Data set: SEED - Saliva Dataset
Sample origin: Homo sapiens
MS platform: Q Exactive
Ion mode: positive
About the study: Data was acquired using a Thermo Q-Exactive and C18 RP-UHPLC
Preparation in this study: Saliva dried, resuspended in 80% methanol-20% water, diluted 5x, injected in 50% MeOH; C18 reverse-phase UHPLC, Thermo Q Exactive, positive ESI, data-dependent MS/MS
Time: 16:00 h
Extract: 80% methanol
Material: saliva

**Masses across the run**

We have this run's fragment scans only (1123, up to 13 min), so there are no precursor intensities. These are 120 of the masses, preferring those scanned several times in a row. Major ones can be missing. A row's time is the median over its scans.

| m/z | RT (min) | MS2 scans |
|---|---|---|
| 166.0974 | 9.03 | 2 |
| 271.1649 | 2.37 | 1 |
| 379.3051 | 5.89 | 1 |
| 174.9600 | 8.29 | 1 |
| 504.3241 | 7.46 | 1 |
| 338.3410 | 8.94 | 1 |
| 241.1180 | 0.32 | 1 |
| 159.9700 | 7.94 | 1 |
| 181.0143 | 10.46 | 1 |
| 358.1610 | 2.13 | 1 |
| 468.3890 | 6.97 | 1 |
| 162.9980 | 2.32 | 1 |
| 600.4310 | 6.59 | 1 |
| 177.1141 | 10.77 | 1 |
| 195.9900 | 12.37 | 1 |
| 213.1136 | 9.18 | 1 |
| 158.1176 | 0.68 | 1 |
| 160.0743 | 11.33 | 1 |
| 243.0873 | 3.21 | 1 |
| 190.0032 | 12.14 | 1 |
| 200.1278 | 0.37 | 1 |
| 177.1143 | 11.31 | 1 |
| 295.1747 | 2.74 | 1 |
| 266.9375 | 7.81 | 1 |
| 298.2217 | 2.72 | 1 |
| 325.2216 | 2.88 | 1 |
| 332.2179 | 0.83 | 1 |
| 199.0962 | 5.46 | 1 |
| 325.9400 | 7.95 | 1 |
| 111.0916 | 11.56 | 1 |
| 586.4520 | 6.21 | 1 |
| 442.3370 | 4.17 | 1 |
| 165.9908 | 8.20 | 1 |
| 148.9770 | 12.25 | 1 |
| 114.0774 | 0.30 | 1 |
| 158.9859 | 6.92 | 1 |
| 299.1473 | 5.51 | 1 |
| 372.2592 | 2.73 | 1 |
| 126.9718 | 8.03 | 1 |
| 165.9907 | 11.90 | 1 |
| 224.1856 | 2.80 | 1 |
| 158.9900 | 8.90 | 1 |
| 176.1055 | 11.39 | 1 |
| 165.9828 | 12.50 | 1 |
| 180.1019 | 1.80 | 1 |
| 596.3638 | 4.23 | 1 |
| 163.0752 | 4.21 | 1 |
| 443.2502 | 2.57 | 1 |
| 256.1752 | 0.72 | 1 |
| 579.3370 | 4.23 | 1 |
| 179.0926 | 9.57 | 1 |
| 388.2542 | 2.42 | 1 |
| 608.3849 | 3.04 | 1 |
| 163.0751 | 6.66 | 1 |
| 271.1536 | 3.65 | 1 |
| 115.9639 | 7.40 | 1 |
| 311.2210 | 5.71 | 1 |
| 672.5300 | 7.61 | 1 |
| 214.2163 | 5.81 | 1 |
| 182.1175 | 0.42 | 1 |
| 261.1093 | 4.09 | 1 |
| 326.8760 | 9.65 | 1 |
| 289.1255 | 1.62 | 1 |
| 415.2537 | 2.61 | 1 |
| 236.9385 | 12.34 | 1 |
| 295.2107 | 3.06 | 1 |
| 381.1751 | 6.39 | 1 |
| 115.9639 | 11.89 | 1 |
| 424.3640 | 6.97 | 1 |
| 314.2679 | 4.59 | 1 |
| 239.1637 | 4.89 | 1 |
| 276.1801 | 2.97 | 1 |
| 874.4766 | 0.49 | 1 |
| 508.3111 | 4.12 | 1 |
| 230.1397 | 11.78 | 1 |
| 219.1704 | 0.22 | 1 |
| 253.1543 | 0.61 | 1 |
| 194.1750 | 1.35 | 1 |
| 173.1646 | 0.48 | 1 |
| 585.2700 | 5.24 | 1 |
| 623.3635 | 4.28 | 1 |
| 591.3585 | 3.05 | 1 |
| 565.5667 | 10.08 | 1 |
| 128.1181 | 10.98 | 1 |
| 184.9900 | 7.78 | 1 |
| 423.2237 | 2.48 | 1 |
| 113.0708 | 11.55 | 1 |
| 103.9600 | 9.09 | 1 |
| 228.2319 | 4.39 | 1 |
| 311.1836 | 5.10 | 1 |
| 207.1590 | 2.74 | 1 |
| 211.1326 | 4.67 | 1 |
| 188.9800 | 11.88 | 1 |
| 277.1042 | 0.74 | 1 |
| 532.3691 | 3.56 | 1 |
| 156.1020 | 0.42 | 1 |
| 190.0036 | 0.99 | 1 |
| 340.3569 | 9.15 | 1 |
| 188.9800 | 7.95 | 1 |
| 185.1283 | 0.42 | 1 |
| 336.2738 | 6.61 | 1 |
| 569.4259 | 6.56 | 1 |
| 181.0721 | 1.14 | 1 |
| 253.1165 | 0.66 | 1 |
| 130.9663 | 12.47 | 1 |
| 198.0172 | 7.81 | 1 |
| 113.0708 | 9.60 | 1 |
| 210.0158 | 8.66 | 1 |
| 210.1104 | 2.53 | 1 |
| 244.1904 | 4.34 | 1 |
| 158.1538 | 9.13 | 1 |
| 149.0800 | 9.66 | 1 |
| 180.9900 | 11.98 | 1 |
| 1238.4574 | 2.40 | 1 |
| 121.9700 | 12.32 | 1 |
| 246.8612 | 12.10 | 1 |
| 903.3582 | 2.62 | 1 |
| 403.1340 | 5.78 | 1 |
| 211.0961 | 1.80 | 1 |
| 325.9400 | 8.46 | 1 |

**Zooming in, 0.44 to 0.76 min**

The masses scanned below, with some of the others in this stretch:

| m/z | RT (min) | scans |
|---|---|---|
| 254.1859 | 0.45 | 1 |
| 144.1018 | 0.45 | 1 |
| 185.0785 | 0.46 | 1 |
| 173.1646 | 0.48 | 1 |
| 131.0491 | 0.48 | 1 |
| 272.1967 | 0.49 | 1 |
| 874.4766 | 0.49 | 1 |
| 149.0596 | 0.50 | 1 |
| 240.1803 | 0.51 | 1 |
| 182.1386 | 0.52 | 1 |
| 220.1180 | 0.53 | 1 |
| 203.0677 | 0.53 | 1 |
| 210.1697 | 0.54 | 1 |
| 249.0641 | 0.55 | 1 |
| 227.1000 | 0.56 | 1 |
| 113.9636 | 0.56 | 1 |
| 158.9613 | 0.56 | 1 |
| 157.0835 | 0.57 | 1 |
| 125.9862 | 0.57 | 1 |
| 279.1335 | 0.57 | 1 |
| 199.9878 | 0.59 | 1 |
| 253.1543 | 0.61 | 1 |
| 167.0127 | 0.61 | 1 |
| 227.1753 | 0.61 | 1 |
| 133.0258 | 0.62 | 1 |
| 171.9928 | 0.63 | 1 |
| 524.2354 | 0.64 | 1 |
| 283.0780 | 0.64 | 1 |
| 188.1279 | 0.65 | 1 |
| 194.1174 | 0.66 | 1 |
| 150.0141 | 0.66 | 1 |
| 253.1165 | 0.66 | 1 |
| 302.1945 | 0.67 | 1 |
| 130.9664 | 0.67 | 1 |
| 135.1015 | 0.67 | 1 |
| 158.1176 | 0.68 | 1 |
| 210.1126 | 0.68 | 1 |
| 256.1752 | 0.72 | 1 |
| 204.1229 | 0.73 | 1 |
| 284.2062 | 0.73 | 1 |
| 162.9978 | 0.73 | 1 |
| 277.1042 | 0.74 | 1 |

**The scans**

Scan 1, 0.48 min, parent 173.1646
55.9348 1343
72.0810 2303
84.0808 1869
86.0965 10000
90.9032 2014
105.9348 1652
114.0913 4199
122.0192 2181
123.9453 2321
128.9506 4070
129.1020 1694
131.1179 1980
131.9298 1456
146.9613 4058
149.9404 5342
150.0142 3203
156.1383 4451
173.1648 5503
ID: C9H21N2O+; most likely C9H20N2O as [M+H]+. No structure assigned.

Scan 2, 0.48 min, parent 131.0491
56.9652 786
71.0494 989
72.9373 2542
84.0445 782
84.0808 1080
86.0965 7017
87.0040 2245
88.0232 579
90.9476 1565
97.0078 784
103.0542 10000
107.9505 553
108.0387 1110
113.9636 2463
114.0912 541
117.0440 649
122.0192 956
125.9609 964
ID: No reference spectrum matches. Formula: undetermined. Precursor loses CO to 103.0542. Fragments with one fitting formula: 117.0440 C7H5N2+, 103.0542 C8H7+, 84.0808 C5H10N+.

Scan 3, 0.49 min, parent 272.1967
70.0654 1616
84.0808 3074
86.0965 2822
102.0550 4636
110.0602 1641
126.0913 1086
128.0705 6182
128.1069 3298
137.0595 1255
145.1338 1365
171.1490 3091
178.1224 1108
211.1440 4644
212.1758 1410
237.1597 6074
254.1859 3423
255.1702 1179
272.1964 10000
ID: C13H26N3O3+; most likely C13H25N3O3 as [M+H]+. No structure assigned. Estimated probability 0.81.
Peaks: 272.1964 C13H26N3O3+ (precursor) | 255.1702 C13H23N2O3+ (loss of NH3) | 254.1859 C13H24N3O2+ (loss of H2O) | 237.1597 C13H21N2O2+ (loss of H2O + NH3) | 212.1758 C11H22N3O+ (loss of C2H4O2) | 211.1440 C11H19N2O2+ (loss of C2H7NO) | 178.1224 C11H16NO+ | 171.1490 C9H19N2O+ | 145.1338 C7H17N2O+ | 137.0595 C8H9O2+ | 128.1069 C7H14NO+ | 128.0705 C6H10NO2+ | 126.0913 C7H12NO+ | 110.0602 C6H8NO+ | 102.0550 C4H8NO2+ | 86.0965 C5H12N+ | 84.0808 C5H10N+ | 70.0654 C4H8N+

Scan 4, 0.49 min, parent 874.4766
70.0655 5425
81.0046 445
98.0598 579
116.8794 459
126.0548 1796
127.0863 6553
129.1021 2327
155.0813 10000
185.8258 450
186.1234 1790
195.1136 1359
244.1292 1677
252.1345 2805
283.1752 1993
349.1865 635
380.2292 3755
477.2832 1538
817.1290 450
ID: C40H64N11O11+; most likely C40H63N11O11 as [M+H]+. No structure assigned. Estimated probability 0.86.
Candidates for C40H63N11O11 [M+H]+, with the chance of each: NCCCCC(NC(=O)CNC(=O)C1CCCN1C(=O)C1CCCN1C(=O)C1CCCN1C(=O)C1CCCN1C(=O)CN)C(=O)N1CCCC1C(=O)NC(CCC(N)=O)C(=O)O (in silico) 14% | something else 86%
Peaks: 283.1752 C12H27O7+ | 252.1345 C12H18N3O3+ | 244.1292 C10H18N3O4+ | 195.1136 C10H15N2O2+ | 186.1234 C8H16N3O2+ | 155.0813 C7H11N2O2+ | 129.1021 C6H13N2O+ | 127.0863 C6H11N2O+ | 126.0548 C6H8NO2+ | 98.0598 C5H8NO+ | 70.0655 C4H8N+

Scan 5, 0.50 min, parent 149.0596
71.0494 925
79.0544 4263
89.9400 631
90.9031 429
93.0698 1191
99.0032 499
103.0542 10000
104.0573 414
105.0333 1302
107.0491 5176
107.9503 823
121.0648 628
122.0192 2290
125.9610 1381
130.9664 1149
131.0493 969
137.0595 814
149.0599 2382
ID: C9H9O2+; most likely C9H8O2 as [M+H]+. No structure assigned. Estimated probability 0.71.
Peaks: 149.0599 C9H9O2+ (precursor) | 131.0493 C9H7O+ (loss of H2O) | 121.0648 C8H9O+ (loss of CO) | 107.0491 C7H7O+ (loss of C2H2O) | 105.0333 C7H5O+ (loss of C2H4O) | 103.0542 C8H7+ (loss of CH2O2) | 93.0698 C7H9+ (loss of C2O2) | 79.0544 C6H7+ (loss of C3H2O2)

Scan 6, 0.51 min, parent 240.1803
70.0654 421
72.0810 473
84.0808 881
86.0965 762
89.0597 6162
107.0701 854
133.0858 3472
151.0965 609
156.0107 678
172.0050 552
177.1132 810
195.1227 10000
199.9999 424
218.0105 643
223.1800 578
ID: [M+NH4]+ of C10H22O5, probably 3,6,9,12-Tetraoxatetradecan-1-ol, CCOCCOCCOCCOCCO. Estimated probability 0.71. Class: Organooxygen compounds.
Candidates for C10H22O5 [M+NH4]+, with the chance of each: 3,6,9,12-Tetraoxatetradecan-1-ol, CCOCCOCCOCCOCCO 71% | something else 29%
Peaks: 195.1227 C8H19O5+ (loss of C2H7N) | 151.0965 C6H15O4+ (loss of C4H11NO) | 107.0701 C4H11O3+ | 89.0597 C4H9O2+

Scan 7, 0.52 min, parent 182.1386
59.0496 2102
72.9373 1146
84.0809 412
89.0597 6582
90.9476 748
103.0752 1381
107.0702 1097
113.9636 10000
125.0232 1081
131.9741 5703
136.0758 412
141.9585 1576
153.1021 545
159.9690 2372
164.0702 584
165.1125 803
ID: C7H20NO4+; most likely C7H16O4 as [M+NH4]+. No structure assigned. Much of the strong signal is not assigned to this ion.

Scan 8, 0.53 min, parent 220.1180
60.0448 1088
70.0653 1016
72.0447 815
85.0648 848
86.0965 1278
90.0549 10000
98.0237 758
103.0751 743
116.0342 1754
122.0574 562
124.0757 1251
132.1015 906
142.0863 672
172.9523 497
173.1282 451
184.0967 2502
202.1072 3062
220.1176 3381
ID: Neutral formula C9H17NO5 ([M+H]+); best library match pantothenic acid, SMILES CC(C)(CO)C(O)C(=O)NCCC(=O)O.
Peaks: 220.1176 C9H18NO5+ (precursor) | 202.1072 C9H16NO4+ (loss of H2O) | 184.0967 C9H14NO3+ (loss of 2 H2O) | 142.0863 C7H12NO2+ (loss of C2H6O3) | 124.0757 C7H10NO+ | 116.0342 C4H6NO3+ | 103.0751 C5H11O2+ | 98.0237 C4H4NO2+ | 90.0549 C3H8NO2+ | 86.0965 C5H12N+ | 85.0648 C5H9O+ | 72.0447 C3H6NO+

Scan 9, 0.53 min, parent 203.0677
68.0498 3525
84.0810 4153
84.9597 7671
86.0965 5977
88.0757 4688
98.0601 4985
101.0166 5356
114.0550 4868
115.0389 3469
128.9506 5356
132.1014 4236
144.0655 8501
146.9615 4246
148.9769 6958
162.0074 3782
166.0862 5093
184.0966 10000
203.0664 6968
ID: Appears at about the same time as scan 7, and the two masses fit one molecule, C7H16O4, as [M+NH4]+ there and [M+K]+ here. Without that clue: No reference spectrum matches. Formula: undetermined. Fragments with one fitting formula: 144.0655 C6H10NO3+, 115.0389 C5H7O3+, 114.0550 C5H8NO2+, 98.0601 C5H8NO+, 88.0757 C4H10NO+, 86.0965 C5H12N+, 84.0810 C5H10N+, 68.0498 C4H6N+. Possible markers: 86.0965 (leucine or isoleucine immonium), 84.0810 (lysine or pipecolate immonium).

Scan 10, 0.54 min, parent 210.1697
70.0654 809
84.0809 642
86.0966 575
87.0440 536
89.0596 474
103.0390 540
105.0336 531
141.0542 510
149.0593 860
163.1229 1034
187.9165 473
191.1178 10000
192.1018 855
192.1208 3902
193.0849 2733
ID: Tentative composition C9H24NO4+. This spectrum alone may not be enough to confirm it.

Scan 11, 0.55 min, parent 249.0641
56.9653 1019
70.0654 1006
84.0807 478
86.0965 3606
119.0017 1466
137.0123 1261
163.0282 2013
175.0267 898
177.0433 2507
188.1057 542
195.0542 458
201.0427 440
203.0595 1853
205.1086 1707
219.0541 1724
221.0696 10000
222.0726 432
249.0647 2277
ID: Probably not a sample metabolite as such: calcium adduct ion, CaC8H17O6+. Estimated probability 0.88.

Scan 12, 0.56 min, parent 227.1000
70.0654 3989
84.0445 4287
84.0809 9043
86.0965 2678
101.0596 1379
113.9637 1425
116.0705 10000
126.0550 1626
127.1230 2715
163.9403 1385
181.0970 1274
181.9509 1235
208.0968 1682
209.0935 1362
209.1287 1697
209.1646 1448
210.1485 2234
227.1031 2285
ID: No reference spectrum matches. Formula: undetermined. Fragments with one fitting formula: 127.1230 C7H15N2+, 116.0705 C5H10NO2+, 101.0596 C5H9O2+, 86.0965 C5H12N+, 84.0809 C5H10N+, 84.0445 C4H6NO+, 70.0654 C4H8N+. Possible markers: 86.0965 (leucine or isoleucine immonium), 84.0809 (lysine or pipecolate immonium), 84.0445 (glutamate or glutamine fragment).

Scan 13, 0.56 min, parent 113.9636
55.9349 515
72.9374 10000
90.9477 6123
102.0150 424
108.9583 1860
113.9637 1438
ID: Probably not a sample metabolite as such: iron adduct ion, FeC2H4NO+. Estimated probability 0.97.

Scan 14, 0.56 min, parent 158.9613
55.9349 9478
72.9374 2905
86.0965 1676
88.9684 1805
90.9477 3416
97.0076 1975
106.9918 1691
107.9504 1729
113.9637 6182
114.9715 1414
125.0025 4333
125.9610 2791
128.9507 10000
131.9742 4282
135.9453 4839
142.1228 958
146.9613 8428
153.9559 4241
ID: Reads as salt cluster ion. Estimated probability 0.80.

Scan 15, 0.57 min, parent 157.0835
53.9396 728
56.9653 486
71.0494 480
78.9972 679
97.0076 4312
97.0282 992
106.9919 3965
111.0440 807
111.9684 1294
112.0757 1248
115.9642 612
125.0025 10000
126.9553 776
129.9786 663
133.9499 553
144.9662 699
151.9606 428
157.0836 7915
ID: Tentative composition C6H14NaO3+. Much of the strong signal is not assigned to this ion.

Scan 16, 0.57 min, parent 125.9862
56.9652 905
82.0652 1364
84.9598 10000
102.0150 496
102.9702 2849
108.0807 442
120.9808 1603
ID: Probably not a sample metabolite as such: calcium adduct ion, CaC3H4NO2+. Estimated probability 0.65.

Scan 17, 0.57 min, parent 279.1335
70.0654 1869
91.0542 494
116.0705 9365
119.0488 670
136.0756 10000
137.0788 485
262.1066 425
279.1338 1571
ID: Neutral formula C14H18N2O4 ([M+H]+); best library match tyrosyl-proline, SMILES NC(Cc1ccc(O)cc1)C(=O)N1CCCC1C(=O)O.
Peaks: 279.1338 C14H19N2O4+ (precursor) | 262.1066 C14H16NO4+ (loss of NH3) | 136.0756 C8H10NO+ tyrosine immonium | 119.0488 C8H7O+ | 116.0705 C5H10NO2+ | 91.0542 C7H7+ benzyl/tropylium | 70.0654 C4H8N+ pyrrolinium (proline/pyrrolidine immonium)

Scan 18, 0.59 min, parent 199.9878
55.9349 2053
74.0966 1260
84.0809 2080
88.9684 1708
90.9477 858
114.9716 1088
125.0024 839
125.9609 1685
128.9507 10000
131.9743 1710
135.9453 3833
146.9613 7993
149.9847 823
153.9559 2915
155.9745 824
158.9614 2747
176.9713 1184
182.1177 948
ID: Reads as inorganic or metal-containing ion. Estimated probability 0.80.

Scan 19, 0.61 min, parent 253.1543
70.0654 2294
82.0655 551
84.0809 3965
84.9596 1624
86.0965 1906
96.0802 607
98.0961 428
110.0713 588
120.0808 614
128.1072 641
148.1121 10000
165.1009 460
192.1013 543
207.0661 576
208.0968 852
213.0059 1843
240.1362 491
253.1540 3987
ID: Tentative composition C13H21N2O3+. Another ion of the same compound would help confirm this. Estimated probability 0.84.
Peaks: 253.1540 C13H21N2O3+ (precursor) | 208.0968 C11H14NO3+ (loss of C2H7N) | 192.1013 C11H14NO2+ (loss of C2H7NO) | 148.1121 C10H14N+ | 128.1072 C7H14NO+ | 120.0808 C8H10N+ | 98.0961 C6H12N+ | 96.0802 C6H10N+ | 86.0965 C5H12N+ | 84.0809 C5H10N+ | 82.0655 C5H8N+ | 70.0654 C4H8N+

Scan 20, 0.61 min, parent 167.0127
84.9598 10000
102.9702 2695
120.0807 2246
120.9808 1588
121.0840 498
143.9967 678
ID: Probably not a sample metabolite as such: calcium adduct ion, CaC5H7N2O2+. Estimated probability 0.86.

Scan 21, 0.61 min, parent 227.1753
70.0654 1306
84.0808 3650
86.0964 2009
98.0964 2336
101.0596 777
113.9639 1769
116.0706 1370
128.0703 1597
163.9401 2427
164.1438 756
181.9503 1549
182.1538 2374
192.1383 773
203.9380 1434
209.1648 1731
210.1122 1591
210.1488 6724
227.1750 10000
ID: Composition C12H23N2O2+; not identified further. Estimated probability 0.98.
Peaks: 227.1750 C12H23N2O2+ (precursor) | 210.1488 C12H20NO2+ (loss of NH3) | 209.1648 C12H21N2O+ (loss of H2O) | 192.1383 C12H18NO+ (loss of H2O + NH3) | 182.1538 C11H20NO+ (loss of CH3NO) | 164.1438 C11H18N+ (loss of CH5NO2) | 128.0703 C6H10NO2+ (loss of C6H13N) | 116.0706 C5H10NO2+ | 101.0596 C5H9O2+ | 98.0964 C6H12N+ | 86.0964 C5H12N+ | 84.0808 C5H10N+ | 70.0654 C4H8N+

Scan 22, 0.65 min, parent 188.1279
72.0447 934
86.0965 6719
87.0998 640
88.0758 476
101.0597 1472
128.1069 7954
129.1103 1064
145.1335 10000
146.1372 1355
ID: C9H18NO3+; most likely C9H17NO3 as [M+H]+. No structure assigned. This scan alone may not settle the call. Estimated probability 0.77.
Peaks: 128.1069 C7H14NO+ (loss of C2H4O2) | 101.0597 C5H9O2+ (loss of C4H9NO) | 88.0758 C4H10NO+ | 86.0965 C5H12N+ | 72.0447 C3H6NO+

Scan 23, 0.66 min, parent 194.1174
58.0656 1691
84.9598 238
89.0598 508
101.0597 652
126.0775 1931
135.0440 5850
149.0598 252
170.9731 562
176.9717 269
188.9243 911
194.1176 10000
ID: C11H16NO2+; most likely C11H15NO2 as [M+H]+. No structure assigned. Estimated probability 0.92.
Candidates for C11H15NO2 [M+H]+, with the chance of each: Butyl 4-aminobenzoate, CCCCOC(=O)c1ccc(N)cc1 21% | something else 79%
Peaks: 194.1176 C11H16NO2+ (precursor) | 149.0598 C9H9O2+ (loss of C2H7N) | 135.0440 C8H7O2+ (loss of C3H9N) | 101.0597 C5H9O2+ (loss of C6H7N) | 58.0656 C3H8N+

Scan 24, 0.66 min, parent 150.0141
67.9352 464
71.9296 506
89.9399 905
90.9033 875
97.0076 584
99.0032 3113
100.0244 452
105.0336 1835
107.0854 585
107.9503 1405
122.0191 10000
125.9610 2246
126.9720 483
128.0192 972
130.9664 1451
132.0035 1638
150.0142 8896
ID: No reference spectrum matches. Formula: undetermined. Precursor loses H2O to 132.0035, CO to 122.0191.

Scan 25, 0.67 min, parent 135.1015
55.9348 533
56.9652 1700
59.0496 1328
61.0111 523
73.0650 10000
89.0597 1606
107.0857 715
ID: [M+H]+ of C6H14O3, probably 2-(2-Ethoxyethoxy)ethanol, CCOCCOCCO. This scan alone may not settle the call. Estimated probability 0.76.
Candidates for C6H14O3 [M+H]+, with the chance of each: 2-(2-Ethoxyethoxy)ethanol, CCOCCOCCO 76% | something else 24%
Peaks: 89.0597 C4H9O2+ (loss of C2H6O) | 73.0650 C4H9O+ (loss of C2H6O2) | 59.0496 C3H7O+ (loss of C3H8O2)

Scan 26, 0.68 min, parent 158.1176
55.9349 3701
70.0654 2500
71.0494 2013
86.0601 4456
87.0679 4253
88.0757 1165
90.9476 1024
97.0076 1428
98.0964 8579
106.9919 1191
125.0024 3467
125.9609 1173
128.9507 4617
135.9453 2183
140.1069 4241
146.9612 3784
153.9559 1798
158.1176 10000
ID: C8H16NO2+; most likely C8H15NO2 as [M+H]+. No structure assigned. Estimated probability 0.71.
Peaks: 158.1176 C8H16NO2+ (precursor) | 140.1069 C8H14NO+ (loss of H2O) | 98.0964 C6H12N+ (loss of C2H4O2) | 88.0757 C4H10NO+ (loss of C4H6O) | 86.0601 C4H8NO+ (loss of C4H8O) | 71.0494 C4H7O+ (loss of C4H9NO) | 70.0654 C4H8N+ (loss of C4H8O2)

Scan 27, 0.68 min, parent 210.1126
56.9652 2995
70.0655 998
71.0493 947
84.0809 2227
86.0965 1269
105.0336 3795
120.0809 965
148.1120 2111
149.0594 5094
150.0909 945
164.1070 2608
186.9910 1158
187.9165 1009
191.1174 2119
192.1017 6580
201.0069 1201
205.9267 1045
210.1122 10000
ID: C11H16NO3+; most likely C11H15NO3 as [M+H]+. No structure assigned. Estimated probability 0.80.
Candidates for C11H15NO3 [M+H]+, with the chance of each: N,N-bis(2-hydroxyethyl)benzamide, O=C(c1ccccc1)N(CCO)CCO 31% | CCC1C2=CCCN3C(=O)OC(C1O)C23 4% | something else 65%
Peaks: 210.1122 C11H16NO3+ (precursor) | 192.1017 C11H14NO2+ (loss of H2O) | 164.1070 C10H14NO+ (loss of CH2O2) | 150.0909 C9H12NO+ (loss of C2H4O2) | 149.0594 C9H9O2+ (loss of C2H7NO) | 148.1120 C10H14N+ (loss of CH2O3) | 120.0809 C8H10N+ (loss of C3H6O3) | 105.0336 C7H5O+ | 86.0965 C5H12N+ | 84.0809 C5H10N+ | 71.0493 C4H7O+ | 70.0655 C4H8N+

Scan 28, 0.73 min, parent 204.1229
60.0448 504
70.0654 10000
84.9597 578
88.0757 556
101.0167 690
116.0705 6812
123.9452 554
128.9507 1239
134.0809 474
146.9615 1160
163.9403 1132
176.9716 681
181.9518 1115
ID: Composition C9H18NO4+; not identified further. Estimated probability 1.00.
Peaks: 134.0809 C5H12NO3+ (loss of C4H6O) | 116.0705 C5H10NO2+ (loss of C4H8O2) | 88.0757 C4H10NO+ | 70.0654 C4H8N+ | 60.0448 C2H6NO+

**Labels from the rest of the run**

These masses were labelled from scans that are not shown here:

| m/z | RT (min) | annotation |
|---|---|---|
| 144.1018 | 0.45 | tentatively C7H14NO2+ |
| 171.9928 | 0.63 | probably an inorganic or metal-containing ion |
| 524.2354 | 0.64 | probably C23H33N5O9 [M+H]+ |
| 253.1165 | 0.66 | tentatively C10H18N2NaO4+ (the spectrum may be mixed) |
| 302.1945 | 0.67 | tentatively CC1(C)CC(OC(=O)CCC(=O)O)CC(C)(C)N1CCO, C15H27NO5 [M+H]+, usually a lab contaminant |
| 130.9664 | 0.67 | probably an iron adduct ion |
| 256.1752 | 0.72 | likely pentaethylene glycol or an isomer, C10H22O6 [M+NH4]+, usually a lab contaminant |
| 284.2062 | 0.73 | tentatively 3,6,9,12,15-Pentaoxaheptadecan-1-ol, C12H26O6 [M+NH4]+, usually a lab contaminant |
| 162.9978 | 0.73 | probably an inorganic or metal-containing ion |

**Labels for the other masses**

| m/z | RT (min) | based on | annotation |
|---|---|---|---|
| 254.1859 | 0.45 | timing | probably [M+H-H2O]+ of the molecule that gives 272.1967 (C13H25N3O3) |
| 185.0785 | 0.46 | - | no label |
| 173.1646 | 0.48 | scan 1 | probably C9H20N2O [M+H]+ |
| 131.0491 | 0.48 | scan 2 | no label |
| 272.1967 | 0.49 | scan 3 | probably C13H25N3O3 [M+H]+ |
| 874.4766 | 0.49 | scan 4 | probably C40H63N11O11 [M+H]+ |
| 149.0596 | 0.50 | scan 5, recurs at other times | probably C9H8O2 [M+H]+ (perhaps background, or a peak's tail) |
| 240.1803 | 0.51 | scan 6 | likely 3,6,9,12-Tetraoxatetradecan-1-ol, C10H22O5 [M+NH4]+, usually a lab contaminant |
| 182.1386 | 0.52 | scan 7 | probably C7H16O4 [M+NH4]+ (the spectrum may be mixed) |
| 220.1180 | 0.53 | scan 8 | putatively pantothenic acid, C9H17NO5 [M+H]+ |
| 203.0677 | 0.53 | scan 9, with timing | probably [M+K]+ of the molecule that gives 182.1386 (C7H16O4) |
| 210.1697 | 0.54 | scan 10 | tentatively C9H24NO4+ |
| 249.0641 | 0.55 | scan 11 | probably a calcium adduct ion |
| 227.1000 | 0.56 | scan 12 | no label |
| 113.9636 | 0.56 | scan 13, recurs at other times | probably an iron adduct ion (perhaps background, or a peak's tail) |
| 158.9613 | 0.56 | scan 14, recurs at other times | probably a salt cluster ion (perhaps background, or a peak's tail) |
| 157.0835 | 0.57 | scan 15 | tentatively C6H14NaO3+ (the spectrum may be mixed) |
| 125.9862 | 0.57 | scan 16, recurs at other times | probably a calcium adduct ion (perhaps background, or a peak's tail) |
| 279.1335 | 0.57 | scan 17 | putatively tyrosyl-proline, C14H18N2O4 [M+H]+ |
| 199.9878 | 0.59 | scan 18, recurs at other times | probably an inorganic or metal-containing ion (perhaps background, or a peak's tail) |
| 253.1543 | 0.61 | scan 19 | tentatively C13H21N2O3+ |
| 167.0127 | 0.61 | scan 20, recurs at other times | probably a calcium adduct ion (perhaps background, or a peak's tail) |
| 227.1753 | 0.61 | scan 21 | C12H23N2O2+ |
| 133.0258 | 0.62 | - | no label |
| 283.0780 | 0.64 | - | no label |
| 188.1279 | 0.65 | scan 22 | probably C9H17NO3 [M+H]+ |
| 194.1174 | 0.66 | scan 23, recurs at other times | probably C11H15NO2 [M+H]+ (perhaps background, or a peak's tail) |
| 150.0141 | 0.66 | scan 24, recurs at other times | no label (perhaps background, or a peak's tail) |
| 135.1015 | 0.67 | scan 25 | likely 2-(2-Ethoxyethoxy)ethanol, C6H14O3 [M+H]+, usually a lab contaminant |
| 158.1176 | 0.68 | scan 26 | probably C8H15NO2 [M+H]+ |
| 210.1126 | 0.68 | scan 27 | probably C11H15NO3 [M+H]+ |
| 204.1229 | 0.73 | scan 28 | C9H18NO4+ |
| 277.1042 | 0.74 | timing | probably [M+K]+ of the molecule that gives 256.1752 (likely pentaethylene glycol or an isomer), usually a lab contaminant |

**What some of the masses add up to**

- At 0.49 min, 2 masses probably come from one molecule, C13H25N3O3: 272.1967 [M+H]+ and 254.1859 [M+H-H2O]+.
- At 0.52 min, 2 masses probably come from one molecule, C7H16O4: 182.1386 [M+NH4]+ and 203.0677 [M+K]+.
- At 0.72 min, 2 masses probably come from one molecule, likely pentaethylene glycol or an isomer (C10H22O6), usually a lab contaminant: 256.1752 [M+NH4]+ and 277.1042 [M+K]+.